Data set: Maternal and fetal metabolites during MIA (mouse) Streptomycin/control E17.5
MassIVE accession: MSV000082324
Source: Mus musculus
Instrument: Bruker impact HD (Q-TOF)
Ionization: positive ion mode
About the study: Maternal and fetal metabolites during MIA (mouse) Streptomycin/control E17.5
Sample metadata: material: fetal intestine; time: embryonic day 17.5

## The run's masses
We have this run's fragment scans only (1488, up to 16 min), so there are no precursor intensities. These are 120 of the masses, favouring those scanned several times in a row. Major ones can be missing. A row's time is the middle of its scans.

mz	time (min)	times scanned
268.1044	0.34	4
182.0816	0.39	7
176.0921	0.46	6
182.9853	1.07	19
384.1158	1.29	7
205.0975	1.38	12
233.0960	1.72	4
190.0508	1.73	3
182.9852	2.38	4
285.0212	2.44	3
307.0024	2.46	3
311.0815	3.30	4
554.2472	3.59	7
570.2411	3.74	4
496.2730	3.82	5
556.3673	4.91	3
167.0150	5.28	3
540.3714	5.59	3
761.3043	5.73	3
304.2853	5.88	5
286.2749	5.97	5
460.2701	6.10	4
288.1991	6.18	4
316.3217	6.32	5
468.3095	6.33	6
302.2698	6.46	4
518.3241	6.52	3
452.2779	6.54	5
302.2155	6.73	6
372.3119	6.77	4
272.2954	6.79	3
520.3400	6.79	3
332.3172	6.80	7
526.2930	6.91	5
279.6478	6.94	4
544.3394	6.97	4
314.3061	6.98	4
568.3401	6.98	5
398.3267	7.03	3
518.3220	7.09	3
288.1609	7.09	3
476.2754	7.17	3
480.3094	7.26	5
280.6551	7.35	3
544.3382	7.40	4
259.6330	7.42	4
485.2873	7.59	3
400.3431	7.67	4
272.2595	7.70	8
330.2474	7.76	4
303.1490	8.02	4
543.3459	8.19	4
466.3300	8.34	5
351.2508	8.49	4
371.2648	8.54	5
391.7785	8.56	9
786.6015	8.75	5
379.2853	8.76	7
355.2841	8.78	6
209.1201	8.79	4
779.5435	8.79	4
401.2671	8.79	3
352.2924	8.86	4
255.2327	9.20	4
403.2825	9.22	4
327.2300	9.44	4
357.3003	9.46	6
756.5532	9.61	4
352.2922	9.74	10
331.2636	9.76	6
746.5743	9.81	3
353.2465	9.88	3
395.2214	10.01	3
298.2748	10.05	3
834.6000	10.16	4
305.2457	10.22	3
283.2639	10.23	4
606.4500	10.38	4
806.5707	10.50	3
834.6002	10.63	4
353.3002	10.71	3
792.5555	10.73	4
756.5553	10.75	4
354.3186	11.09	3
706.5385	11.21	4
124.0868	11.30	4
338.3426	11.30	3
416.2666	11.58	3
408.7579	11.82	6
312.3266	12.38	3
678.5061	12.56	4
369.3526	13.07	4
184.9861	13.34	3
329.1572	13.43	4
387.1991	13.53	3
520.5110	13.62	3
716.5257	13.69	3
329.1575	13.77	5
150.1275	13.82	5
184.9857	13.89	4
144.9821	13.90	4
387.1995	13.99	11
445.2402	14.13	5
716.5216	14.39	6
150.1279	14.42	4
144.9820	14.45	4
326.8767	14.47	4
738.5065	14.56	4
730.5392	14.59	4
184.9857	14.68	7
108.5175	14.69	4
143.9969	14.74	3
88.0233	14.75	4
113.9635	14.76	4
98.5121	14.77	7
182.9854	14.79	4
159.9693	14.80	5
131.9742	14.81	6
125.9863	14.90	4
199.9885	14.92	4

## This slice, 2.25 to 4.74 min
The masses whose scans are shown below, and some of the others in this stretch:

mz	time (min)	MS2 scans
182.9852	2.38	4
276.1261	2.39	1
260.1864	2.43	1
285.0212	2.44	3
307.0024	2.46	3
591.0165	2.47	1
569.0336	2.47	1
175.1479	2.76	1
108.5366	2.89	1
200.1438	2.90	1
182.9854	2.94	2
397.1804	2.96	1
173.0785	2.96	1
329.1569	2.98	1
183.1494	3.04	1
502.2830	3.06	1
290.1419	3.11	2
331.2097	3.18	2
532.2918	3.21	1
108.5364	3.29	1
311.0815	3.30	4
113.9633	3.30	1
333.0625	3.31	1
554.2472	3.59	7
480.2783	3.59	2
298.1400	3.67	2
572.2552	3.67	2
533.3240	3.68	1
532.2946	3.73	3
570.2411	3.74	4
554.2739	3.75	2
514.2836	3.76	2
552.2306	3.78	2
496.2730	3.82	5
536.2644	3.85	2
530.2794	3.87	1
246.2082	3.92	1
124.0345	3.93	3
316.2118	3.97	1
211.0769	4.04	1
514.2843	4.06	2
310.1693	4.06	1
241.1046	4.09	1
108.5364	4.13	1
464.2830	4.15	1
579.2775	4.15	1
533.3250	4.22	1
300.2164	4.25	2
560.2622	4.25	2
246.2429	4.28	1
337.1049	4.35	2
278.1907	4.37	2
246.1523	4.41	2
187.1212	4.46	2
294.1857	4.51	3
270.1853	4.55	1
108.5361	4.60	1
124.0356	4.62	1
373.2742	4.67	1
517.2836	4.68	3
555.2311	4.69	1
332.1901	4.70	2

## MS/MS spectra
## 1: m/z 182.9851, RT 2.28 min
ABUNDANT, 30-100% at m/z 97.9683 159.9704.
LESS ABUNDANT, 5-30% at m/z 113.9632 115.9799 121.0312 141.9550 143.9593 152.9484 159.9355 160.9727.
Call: Reads as inorganic or metal-containing ion. Estimated probability 0.80.

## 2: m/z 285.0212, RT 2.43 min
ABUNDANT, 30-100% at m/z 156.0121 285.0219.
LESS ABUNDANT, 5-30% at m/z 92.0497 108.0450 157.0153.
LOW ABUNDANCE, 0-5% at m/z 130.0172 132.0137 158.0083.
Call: [M+H]+ of C10H9ClN4O2S; best candidate, uncertain: Sulfachloropyridazine, Nc1ccc(S(=O)(=O)Nc2ccc(Cl)nn2)cc1. Estimated probability 0.61. Class: Benzene and substituted derivatives.
Peaks: 285.0219 = precursor; 156.0121 = C6H6NO2S+; 130.0172 = C4H5ClN3+; 108.0450 = C6H6NO+; 92.0497 = C6H6N+
Possible structures for C10H9ClN4O2S [M+H]+ (probability): 0.61 Sulfachloropyridazine, Nc1ccc(S(=O)(=O)Nc2ccc(Cl)nn2)cc1; 0.04 Sulfaclozine, Nc1ccc(S(=O)(=O)Nc2cncc(Cl)n2)cc1; 0.35 not listed

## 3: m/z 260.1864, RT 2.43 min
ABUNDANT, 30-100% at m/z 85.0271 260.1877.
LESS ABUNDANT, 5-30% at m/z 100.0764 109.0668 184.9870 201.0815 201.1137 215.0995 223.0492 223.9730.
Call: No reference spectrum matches. Formula: undetermined. Neutral losses: C3H9N to 201.1137.

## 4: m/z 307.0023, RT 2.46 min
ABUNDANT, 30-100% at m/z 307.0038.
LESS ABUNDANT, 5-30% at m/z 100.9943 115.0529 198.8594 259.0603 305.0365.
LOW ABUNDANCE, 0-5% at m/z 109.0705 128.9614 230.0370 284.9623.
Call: Appears at about the same time as scan 2, and together they fit one molecule, C10H9ClN4O2S, as [M+H]+ there and [M+Na]+ here. The ion is then C10H9ClN4NaO2S+.

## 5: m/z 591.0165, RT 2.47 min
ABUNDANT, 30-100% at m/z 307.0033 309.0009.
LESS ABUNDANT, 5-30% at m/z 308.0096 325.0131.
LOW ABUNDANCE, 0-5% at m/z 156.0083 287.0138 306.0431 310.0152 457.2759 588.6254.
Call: Appears at about the same time as scan 2, and the two masses fit one molecule, C10H9ClN4O2S, as [M+H]+ there and [2M+Na]+ here. The ion is then C20H18Cl2N8NaO4S2+.

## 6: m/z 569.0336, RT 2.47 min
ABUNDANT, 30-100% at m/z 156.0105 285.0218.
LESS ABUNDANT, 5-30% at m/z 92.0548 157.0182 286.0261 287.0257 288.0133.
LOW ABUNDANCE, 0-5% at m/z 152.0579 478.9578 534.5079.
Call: Comes out with scan 2, and together they fit one molecule, C10H9ClN4O2S, as [M+H]+ there and [2M+H]+ here. That would make the ion C20H19Cl2N8O4S2+.

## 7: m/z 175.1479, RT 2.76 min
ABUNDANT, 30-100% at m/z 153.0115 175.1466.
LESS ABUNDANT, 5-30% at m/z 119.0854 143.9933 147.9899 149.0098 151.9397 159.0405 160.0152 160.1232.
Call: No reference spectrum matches. Formula: undetermined. Neutral losses: C4H8 to 119.0854. Fragments with one fitting formula: 119.0854 C9H11+.

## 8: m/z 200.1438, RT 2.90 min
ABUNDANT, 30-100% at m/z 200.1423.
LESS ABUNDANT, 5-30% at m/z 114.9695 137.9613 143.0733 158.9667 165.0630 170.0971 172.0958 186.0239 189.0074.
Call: Ion formula probably C14H18N+.

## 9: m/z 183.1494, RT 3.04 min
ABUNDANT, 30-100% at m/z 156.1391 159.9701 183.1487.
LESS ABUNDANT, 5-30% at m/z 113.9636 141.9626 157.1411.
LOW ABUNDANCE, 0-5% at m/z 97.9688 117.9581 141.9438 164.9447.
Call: C10H19N2O+; most likely C10H18N2O as [M+H]+. No structure assigned. This scan alone may not settle the call. Estimated probability 0.90.
Peaks: 183.1487 = precursor; 156.1391 = C9H18NO+ (HCN lost)

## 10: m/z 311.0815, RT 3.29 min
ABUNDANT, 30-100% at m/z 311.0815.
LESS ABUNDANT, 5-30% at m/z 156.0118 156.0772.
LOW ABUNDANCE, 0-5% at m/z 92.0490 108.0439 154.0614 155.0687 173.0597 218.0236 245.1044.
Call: Neutral formula C12H14N4O4S ([M+H]+); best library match Sulfadimethoxine, SMILES Nc1ccc(S(=O)(=O)Nc2cc(OC)nc(OC)n2)cc1. Could also be Sulfadoxine (COc1ncnc(NS(=O)(=O)c2ccc(N)cc2)c1OC).
Peaks: 311.0815 = precursor; 218.0236 = C6H8N3O4S+ (C6H7N lost); 156.0772 = C6H10N3O2+; 156.0118 = C6H6NO2S+; 154.0614 = C6H8N3O2+; 108.0439 = C6H6NO+; 92.0490 = C6H6N+

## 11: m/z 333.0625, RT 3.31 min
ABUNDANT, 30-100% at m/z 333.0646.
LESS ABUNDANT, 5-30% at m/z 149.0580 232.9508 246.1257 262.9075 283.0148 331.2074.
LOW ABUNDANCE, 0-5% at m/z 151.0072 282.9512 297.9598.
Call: Elutes with scan 10, and together they fit one molecule, C12H14N4O4S, as [M+H]+ there and [M+Na]+ here. So this ion is probably C12H14N4NaO4S+.

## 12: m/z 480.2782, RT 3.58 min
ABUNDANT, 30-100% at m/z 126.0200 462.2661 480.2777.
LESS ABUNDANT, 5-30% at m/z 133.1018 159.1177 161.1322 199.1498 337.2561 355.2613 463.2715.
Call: Ion formula C26H42NO5S+; adduct and structure open.

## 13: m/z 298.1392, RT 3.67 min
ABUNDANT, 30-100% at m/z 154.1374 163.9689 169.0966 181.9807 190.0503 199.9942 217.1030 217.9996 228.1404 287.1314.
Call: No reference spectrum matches. Formula: undetermined. Neutral losses: C5H7NO3 to 169.0966.

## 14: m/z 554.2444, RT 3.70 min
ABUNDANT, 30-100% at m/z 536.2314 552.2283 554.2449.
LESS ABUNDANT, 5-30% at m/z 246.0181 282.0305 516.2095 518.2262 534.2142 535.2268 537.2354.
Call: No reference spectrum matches. Tentative formulas, best first: C23H40NO14+, score 0.87. If right, neutral C23H39NO14, [M+H]+.

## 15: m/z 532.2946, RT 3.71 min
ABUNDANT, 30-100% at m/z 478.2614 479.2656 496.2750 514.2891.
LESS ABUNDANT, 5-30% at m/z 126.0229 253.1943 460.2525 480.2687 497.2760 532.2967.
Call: Tentatively CC(CC(O)C(=O)NCCS(=O)(=O)O)C1CCC2C3C(O)CC4CC(O)CCC4(C)C3CC(O)C12C or a related isomer (C26H45NO8S, [M+H]+). Estimated probability 0.51.
Peaks: 532.2967 = precursor; 478.2614 = C26H40NO5S+ (3 H2O lost); 460.2525 = C26H38NO4S+; 253.1943 = C19H25+; 126.0229 = C2H8NO3S+
Possible structures for C26H45NO8S [M+H]+ (probability): 0.16 CC(CC(O)C(=O)NCCS(=O)(=O)O)C1CCC2C3C(O)CC4CC(O)CCC4(C)C3CC(O)C12C; 0.03 CC(CC(O)C(=O)NCCS(=O)(=O)O)C1CC(O)C2C3C(O)CC4CC(O)CCC4(C)C3CCC12C; 0.81 not listed

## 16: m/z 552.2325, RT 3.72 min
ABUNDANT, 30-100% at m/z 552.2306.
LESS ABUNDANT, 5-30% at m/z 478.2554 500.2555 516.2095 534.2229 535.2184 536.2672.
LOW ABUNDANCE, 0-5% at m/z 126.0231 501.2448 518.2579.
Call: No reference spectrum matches. Formula: undetermined. Neutral losses: H2O to 534.2229, 2 H2O to 516.2095.

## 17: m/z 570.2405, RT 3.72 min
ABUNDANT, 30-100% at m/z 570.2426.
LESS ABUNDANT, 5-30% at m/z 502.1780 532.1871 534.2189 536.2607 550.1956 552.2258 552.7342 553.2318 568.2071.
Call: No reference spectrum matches. Formula: undetermined. Neutral losses: 2 H2O to 534.2189, C5H8 to 502.1780.

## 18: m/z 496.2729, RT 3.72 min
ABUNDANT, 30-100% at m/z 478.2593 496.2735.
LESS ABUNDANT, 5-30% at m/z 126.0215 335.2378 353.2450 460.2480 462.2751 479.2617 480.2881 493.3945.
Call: C26H42NO6S+; most likely C26H41NO6S as [M+H]+. No structure assigned.

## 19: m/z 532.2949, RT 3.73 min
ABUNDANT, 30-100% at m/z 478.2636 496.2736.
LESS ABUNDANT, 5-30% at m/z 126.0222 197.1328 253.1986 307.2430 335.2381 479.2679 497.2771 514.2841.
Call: Tentatively CC(CC(O)C(=O)NCCS(=O)(=O)O)C1CCC2C3C(O)CC4CC(O)CCC4(C)C3CC(O)C12C or a related isomer (C26H45NO8S, [M+H]+). Estimated probability 0.51.
Peaks: 514.2841 = C26H44NO7S+ (H2O lost); 496.2736 = C26H42NO6S+ (2 H2O lost); 478.2636 = C26H40NO5S+ (3 H2O lost); 335.2381 = C24H31O+; 307.2430 = C23H31+; 253.1986 = C16H29S+; 197.1328 = C15H17+; 126.0222 = C2H8NO3S+
Possible structures for C26H45NO8S [M+H]+ (probability): 0.16 CC(CC(O)C(=O)NCCS(=O)(=O)O)C1CCC2C3C(O)CC4CC(O)CCC4(C)C3CC(O)C12C; 0.03 CC(CC(O)C(=O)NCCS(=O)(=O)O)C1CC(O)C2C3C(O)CC4CC(O)CCC4(C)C3CCC12C; 0.81 not listed

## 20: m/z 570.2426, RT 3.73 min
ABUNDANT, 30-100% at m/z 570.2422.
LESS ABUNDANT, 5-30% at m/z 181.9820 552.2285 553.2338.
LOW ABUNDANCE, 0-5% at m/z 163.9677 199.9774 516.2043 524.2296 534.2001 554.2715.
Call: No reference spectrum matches. Formula: undetermined.

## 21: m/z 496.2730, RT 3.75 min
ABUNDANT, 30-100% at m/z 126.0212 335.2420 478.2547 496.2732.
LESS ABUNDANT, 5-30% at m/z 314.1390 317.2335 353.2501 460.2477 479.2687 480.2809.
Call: C26H42NO6S+; most likely C26H41NO6S as [M+H]+. No structure assigned.

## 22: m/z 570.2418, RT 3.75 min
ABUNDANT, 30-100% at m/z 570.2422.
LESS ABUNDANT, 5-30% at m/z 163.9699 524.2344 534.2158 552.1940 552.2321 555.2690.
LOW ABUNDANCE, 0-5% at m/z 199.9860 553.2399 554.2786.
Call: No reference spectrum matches. Formula: undetermined. Neutral losses: H2O to 552.2321, CH2O2 to 524.2344.

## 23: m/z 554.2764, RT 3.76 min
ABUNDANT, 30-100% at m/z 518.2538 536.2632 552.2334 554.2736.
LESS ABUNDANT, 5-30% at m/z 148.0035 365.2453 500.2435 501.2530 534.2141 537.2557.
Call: C26H45NNaO8S+; most likely C26H45NO8S as [M+Na]+. No structure assigned. Another ion of the same compound would help confirm this. Estimated probability 0.75.
Peaks: 554.2736 = precursor; 536.2632 = C26H43NNaO7S+ (H2O lost); 501.2530 = C25H41O8S+ (CH4NNa lost)

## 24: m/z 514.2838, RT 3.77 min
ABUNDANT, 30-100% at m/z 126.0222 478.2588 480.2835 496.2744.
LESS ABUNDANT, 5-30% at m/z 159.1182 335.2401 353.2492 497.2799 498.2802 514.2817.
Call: Elutes with scan 15, and the two masses fit one molecule, C26H45NO8S, as [M+H]+ there and [M+H-H2O]+ here. That would make the ion C26H44NO7S+.
Peaks: 496.2744 = C26H42NO6S+ (H2O lost); 335.2401 = C21H35OS+; 126.0222 = C2H8NO3S+
Possible structures for C26H43NO7S [M+H]+ (probability): 0.11 CC(CCC(=O)NCCS(=O)(=O)O)C1CCC2C3C(=O)C(O)C4CC(O)CCC4(C)C3CCC12C (in silico); 0.09 7-oxo-taurodeoxycholate, CC(CCC(=O)NCCS(=O)(=O)O)C1CCC2C3C(=O)CC4CC(O)CCC4(C)C3CC(O)C12C; 0.80 not listed

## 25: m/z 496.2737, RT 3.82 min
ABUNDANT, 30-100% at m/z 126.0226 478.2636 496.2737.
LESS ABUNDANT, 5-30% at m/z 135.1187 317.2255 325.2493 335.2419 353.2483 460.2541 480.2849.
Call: C26H42NO6S+; most likely C26H41NO6S as [M+H]+. No structure assigned. Estimated probability 0.71.
Peaks: 496.2737 = precursor; 478.2636 = C26H40NO5S+ (H2O lost); 353.2483 = C24H33O2+; 335.2419 = C17H35O6+; 317.2255 = C24H29+; 126.0226 = C2H8NO3S+
Possible structures for C26H43NO7S [M+H-H2O]+ (probability): 0.14 7-oxo-taurodeoxycholate, CC(CCC(=O)NCCS(=O)(=O)O)C1CCC2C3C(=O)CC4CC(O)CCC4(C)C3CC(O)C12C; 0.86 not listed

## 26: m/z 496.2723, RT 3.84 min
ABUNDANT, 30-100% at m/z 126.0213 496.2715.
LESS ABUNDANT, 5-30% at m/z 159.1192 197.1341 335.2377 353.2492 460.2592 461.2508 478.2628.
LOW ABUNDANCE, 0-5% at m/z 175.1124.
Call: C26H42NO6S+; most likely C26H41NO6S as [M+H]+. No structure assigned. Estimated probability 0.86.
Peaks: 496.2715 = precursor; 478.2628 = C26H40NO5S+ (H2O lost); 335.2377 = C24H31O+; 175.1124 = C12H15O+; 159.1192 = C9H19S+; 126.0213 = C2H8NO3S+
Possible structures for C26H41NO6S [M+H]+ (probability): 0.10 CC(CCC(=O)NCCS(=O)(=O)O)C1CCC2C3CCC4CC(=O)CCC4(C)C3=CC(O)C12C (in silico); 0.04 CC(CCC(=O)NCCS(=O)(=O)O)C1CCC2C3C(=O)C=C4CC(O)CCC4(C)C3CCC12C (in silico); 0.04 CC(CCC(=O)NCCS(=O)(=O)O)C1CCC2C3=C(C(=O)CC21C)C1(C)CCC(O)CC1CC3 (in silico); 0.82 not listed

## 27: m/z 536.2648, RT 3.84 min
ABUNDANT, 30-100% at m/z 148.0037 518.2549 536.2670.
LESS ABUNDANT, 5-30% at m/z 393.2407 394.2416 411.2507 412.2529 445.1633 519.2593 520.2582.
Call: C26H43NNaO7S+; most likely C26H43NO7S as [M+Na]+. No structure assigned. Estimated probability 0.76. Class: Steroids and steroid derivatives. Another ion of the same compound would help confirm this.
Peaks: 536.2670 = precursor; 518.2549 = C26H41NNaO6S+ (H2O lost); 411.2507 = C24H36NaO4+

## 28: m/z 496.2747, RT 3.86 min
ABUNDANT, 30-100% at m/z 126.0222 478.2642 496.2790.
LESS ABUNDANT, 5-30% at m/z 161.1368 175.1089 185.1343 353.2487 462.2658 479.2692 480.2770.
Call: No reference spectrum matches. Formula: undetermined. Neutral losses: H2O to 478.2642.

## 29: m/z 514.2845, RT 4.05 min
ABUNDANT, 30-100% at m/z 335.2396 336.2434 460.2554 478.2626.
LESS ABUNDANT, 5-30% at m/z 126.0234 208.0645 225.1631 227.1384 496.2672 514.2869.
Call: Ion formula C26H44NO7S+; adduct and structure open.

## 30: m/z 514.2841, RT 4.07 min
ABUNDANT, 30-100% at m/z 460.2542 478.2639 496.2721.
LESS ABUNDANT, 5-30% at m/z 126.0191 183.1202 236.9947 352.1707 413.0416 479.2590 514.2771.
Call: Ion formula probably C26H44NO7S+.

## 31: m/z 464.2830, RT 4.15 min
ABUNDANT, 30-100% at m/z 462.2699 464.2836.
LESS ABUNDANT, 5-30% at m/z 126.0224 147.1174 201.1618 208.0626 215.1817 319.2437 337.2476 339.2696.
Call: Ion formula C26H42NO4S+; adduct and structure open.

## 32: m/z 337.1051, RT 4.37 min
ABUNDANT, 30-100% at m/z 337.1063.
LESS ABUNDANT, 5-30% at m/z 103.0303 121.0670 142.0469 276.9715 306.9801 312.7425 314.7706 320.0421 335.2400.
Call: Ion formula probably C18H18NaO5+. This scan alone may not settle the call.

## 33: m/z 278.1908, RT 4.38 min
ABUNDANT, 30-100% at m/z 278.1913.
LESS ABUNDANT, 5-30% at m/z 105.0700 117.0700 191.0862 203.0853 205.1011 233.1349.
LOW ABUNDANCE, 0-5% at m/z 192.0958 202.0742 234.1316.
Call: Ion formula C20H24N+; adduct and structure open. This scan alone may not settle the call.

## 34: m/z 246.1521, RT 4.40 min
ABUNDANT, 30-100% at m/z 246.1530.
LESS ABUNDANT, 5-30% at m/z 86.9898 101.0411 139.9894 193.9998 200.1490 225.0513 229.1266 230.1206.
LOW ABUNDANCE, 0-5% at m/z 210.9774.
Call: C12H24NO2S+; most likely C12H23NO2S as [M+H]+. No structure assigned.

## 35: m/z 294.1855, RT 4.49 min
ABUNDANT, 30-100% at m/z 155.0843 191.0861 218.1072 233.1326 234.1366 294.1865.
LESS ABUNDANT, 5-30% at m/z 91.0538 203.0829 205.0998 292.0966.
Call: Ion formula probably C20H24NO+. This scan alone may not settle the call.

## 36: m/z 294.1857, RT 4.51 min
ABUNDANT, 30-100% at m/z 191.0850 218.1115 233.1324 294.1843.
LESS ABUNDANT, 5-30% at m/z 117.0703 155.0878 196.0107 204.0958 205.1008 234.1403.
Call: Ion formula C20H24NO+; adduct and structure open. Estimated probability 0.99.
Peaks: 294.1843 = precursor; 234.1403 = C18H18+•; 233.1324 = C18H17+ (C2H7NO lost); 205.1008 = C16H13+ (C4H11NO lost); 191.0850 = C15H11+; 117.0703 = C9H9+

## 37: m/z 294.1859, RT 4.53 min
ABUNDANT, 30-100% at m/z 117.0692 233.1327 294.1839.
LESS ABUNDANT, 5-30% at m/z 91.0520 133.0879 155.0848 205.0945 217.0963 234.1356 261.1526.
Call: [M+H]+ of C20H23NO; best candidate, uncertain: Amitriptylinoxide, C[N+](C)([O-])CCC=C1c2ccccc2CCc2ccccc21. Estimated probability 0.58.
Peaks: 294.1839 = precursor; 233.1327 = C18H17+ (C2H7NO lost); 155.0848 = C12H11+; 117.0692 = C9H9+
Possible structures for C20H23NO [M+H]+ (probability): 0.58 Amitriptylinoxide, C[N+](C)([O-])CCC=C1c2ccccc2CCc2ccccc21; 0.10 CON(C)CCC=C1c2ccccc2CCc2ccccc21; 0.04 Levoprotiline, CNCC(O)CC12CCC(c3ccccc31)c1ccccc12; 0.03 CN(CO)CCC=C1c2ccccc2CCc2ccccc21; 0.25 not listed

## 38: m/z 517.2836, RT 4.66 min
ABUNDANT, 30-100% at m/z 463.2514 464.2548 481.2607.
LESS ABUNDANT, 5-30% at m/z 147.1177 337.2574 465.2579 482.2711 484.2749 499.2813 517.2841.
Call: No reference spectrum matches. Formula: undetermined. Neutral losses: 2 H2O to 481.2607, 3 H2O to 463.2514.

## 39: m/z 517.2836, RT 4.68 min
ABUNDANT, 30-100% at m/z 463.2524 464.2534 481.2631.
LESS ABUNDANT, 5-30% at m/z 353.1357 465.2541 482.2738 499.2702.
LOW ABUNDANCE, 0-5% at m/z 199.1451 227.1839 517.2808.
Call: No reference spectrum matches. Formula: undetermined. Neutral losses: 2 H2O to 481.2631, 3 H2O to 463.2524.

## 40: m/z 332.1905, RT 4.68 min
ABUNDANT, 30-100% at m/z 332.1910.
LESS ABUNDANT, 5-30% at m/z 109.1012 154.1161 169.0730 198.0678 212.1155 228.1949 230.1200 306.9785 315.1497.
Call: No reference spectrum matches. Formula: undetermined. Fragments with one fitting formula: 109.1012 C8H13+.

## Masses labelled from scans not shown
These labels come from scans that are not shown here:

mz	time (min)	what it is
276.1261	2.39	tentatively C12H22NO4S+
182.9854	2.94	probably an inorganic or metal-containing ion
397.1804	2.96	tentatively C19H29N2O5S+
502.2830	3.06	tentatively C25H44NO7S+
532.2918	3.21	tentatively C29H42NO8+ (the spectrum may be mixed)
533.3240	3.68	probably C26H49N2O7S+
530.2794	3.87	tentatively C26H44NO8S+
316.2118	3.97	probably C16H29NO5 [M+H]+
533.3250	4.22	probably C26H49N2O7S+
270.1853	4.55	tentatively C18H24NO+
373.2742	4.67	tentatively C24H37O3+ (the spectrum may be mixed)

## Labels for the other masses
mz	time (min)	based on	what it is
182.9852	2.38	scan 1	probably an inorganic or metal-containing ion
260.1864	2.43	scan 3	not assigned
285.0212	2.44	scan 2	tentatively Sulfachloropyridazine, C10H9ClN4O2S [M+H]+, often an added standard
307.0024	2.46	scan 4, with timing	probably [M+Na]+ of the molecule that gives 285.0212 (tentatively Sulfachloropyridazine), often an added standard
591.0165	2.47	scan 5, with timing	probably [2M+Na]+ of the molecule that gives 285.0212 (tentatively Sulfachloropyridazine), often an added standard
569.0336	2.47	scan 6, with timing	probably [2M+H]+ of the molecule that gives 285.0212 (tentatively Sulfachloropyridazine), often an added standard
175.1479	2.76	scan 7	not assigned
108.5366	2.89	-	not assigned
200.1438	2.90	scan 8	tentatively C14H18N+
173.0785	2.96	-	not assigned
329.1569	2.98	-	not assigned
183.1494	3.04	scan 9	probably C10H18N2O [M+H]+
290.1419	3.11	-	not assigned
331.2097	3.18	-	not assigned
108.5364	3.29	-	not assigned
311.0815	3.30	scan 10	putatively Sulfadimethoxine or an isomer, C12H14N4O4S [M+H]+, often an added standard
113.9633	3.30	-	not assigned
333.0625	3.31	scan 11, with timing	probably [M+Na]+ of the molecule that gives 311.0815 (putatively Sulfadimethoxine or an isomer), often an added standard
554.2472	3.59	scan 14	not assigned
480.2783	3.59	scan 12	probably C26H42NO5S+
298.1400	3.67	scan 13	not assigned
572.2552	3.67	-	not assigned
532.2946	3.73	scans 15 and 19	tentatively CC(CC(O)C(=O)NCCS(=O)(=O)O)C1CCC2C3C(O)CC4CC(O)CCC4(C)C3CC(O)C12C or an isomer, C26H45NO8S [M+H]+
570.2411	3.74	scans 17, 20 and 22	not assigned
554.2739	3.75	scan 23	probably C26H45NO8S [M+Na]+
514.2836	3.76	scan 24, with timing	probably [M+H-H2O]+ of the molecule that gives 532.2946 (C26H45NO8S)
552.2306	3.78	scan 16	not assigned
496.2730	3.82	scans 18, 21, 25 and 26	probably C26H41NO6S [M+H]+
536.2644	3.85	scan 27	probably C26H43NO7S [M+Na]+
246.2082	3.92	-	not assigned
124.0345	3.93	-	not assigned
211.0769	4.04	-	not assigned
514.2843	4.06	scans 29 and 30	probably C26H44NO7S+
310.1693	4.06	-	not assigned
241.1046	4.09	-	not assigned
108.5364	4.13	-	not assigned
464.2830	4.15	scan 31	probably C26H42NO4S+
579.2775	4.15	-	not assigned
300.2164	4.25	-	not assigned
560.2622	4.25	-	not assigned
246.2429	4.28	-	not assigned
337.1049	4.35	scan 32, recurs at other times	tentatively C18H18NaO5+ (perhaps background, or a peak's tail)
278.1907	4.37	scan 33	probably C20H24N+
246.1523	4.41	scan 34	probably C12H23NO2S [M+H]+
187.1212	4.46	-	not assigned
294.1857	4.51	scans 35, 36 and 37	tentatively Amitriptylinoxide, C20H23NO [M+H]+
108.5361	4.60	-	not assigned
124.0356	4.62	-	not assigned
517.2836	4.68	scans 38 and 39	not assigned
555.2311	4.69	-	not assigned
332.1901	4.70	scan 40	not assigned

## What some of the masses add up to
- At 2.44 min, 4 masses probably come from one molecule, tentatively Sulfachloropyridazine (C10H9ClN4O2S), often an added standard: 285.0212 [M+H]+, 307.0024 [M+Na]+, 569.0336 [2M+H]+ and 591.0165 [2M+Na]+.
- At 3.30 min, 2 masses probably come from one molecule, putatively Sulfadimethoxine or an isomer (C12H14N4O4S), often an added standard: 311.0815 [M+H]+ and 333.0625 [M+Na]+.
- At 3.73 min, 2 masses probably come from one molecule, tentatively CC(CC(O)C(=O)NCCS(=O)(=O)O)C1CCC2C3C(O)CC4CC(O)CCC4(C)C3CC(O)C12C or an isomer (C26H45NO8S): 532.2946 [M+H]+ and 514.2836 [M+H-H2O]+.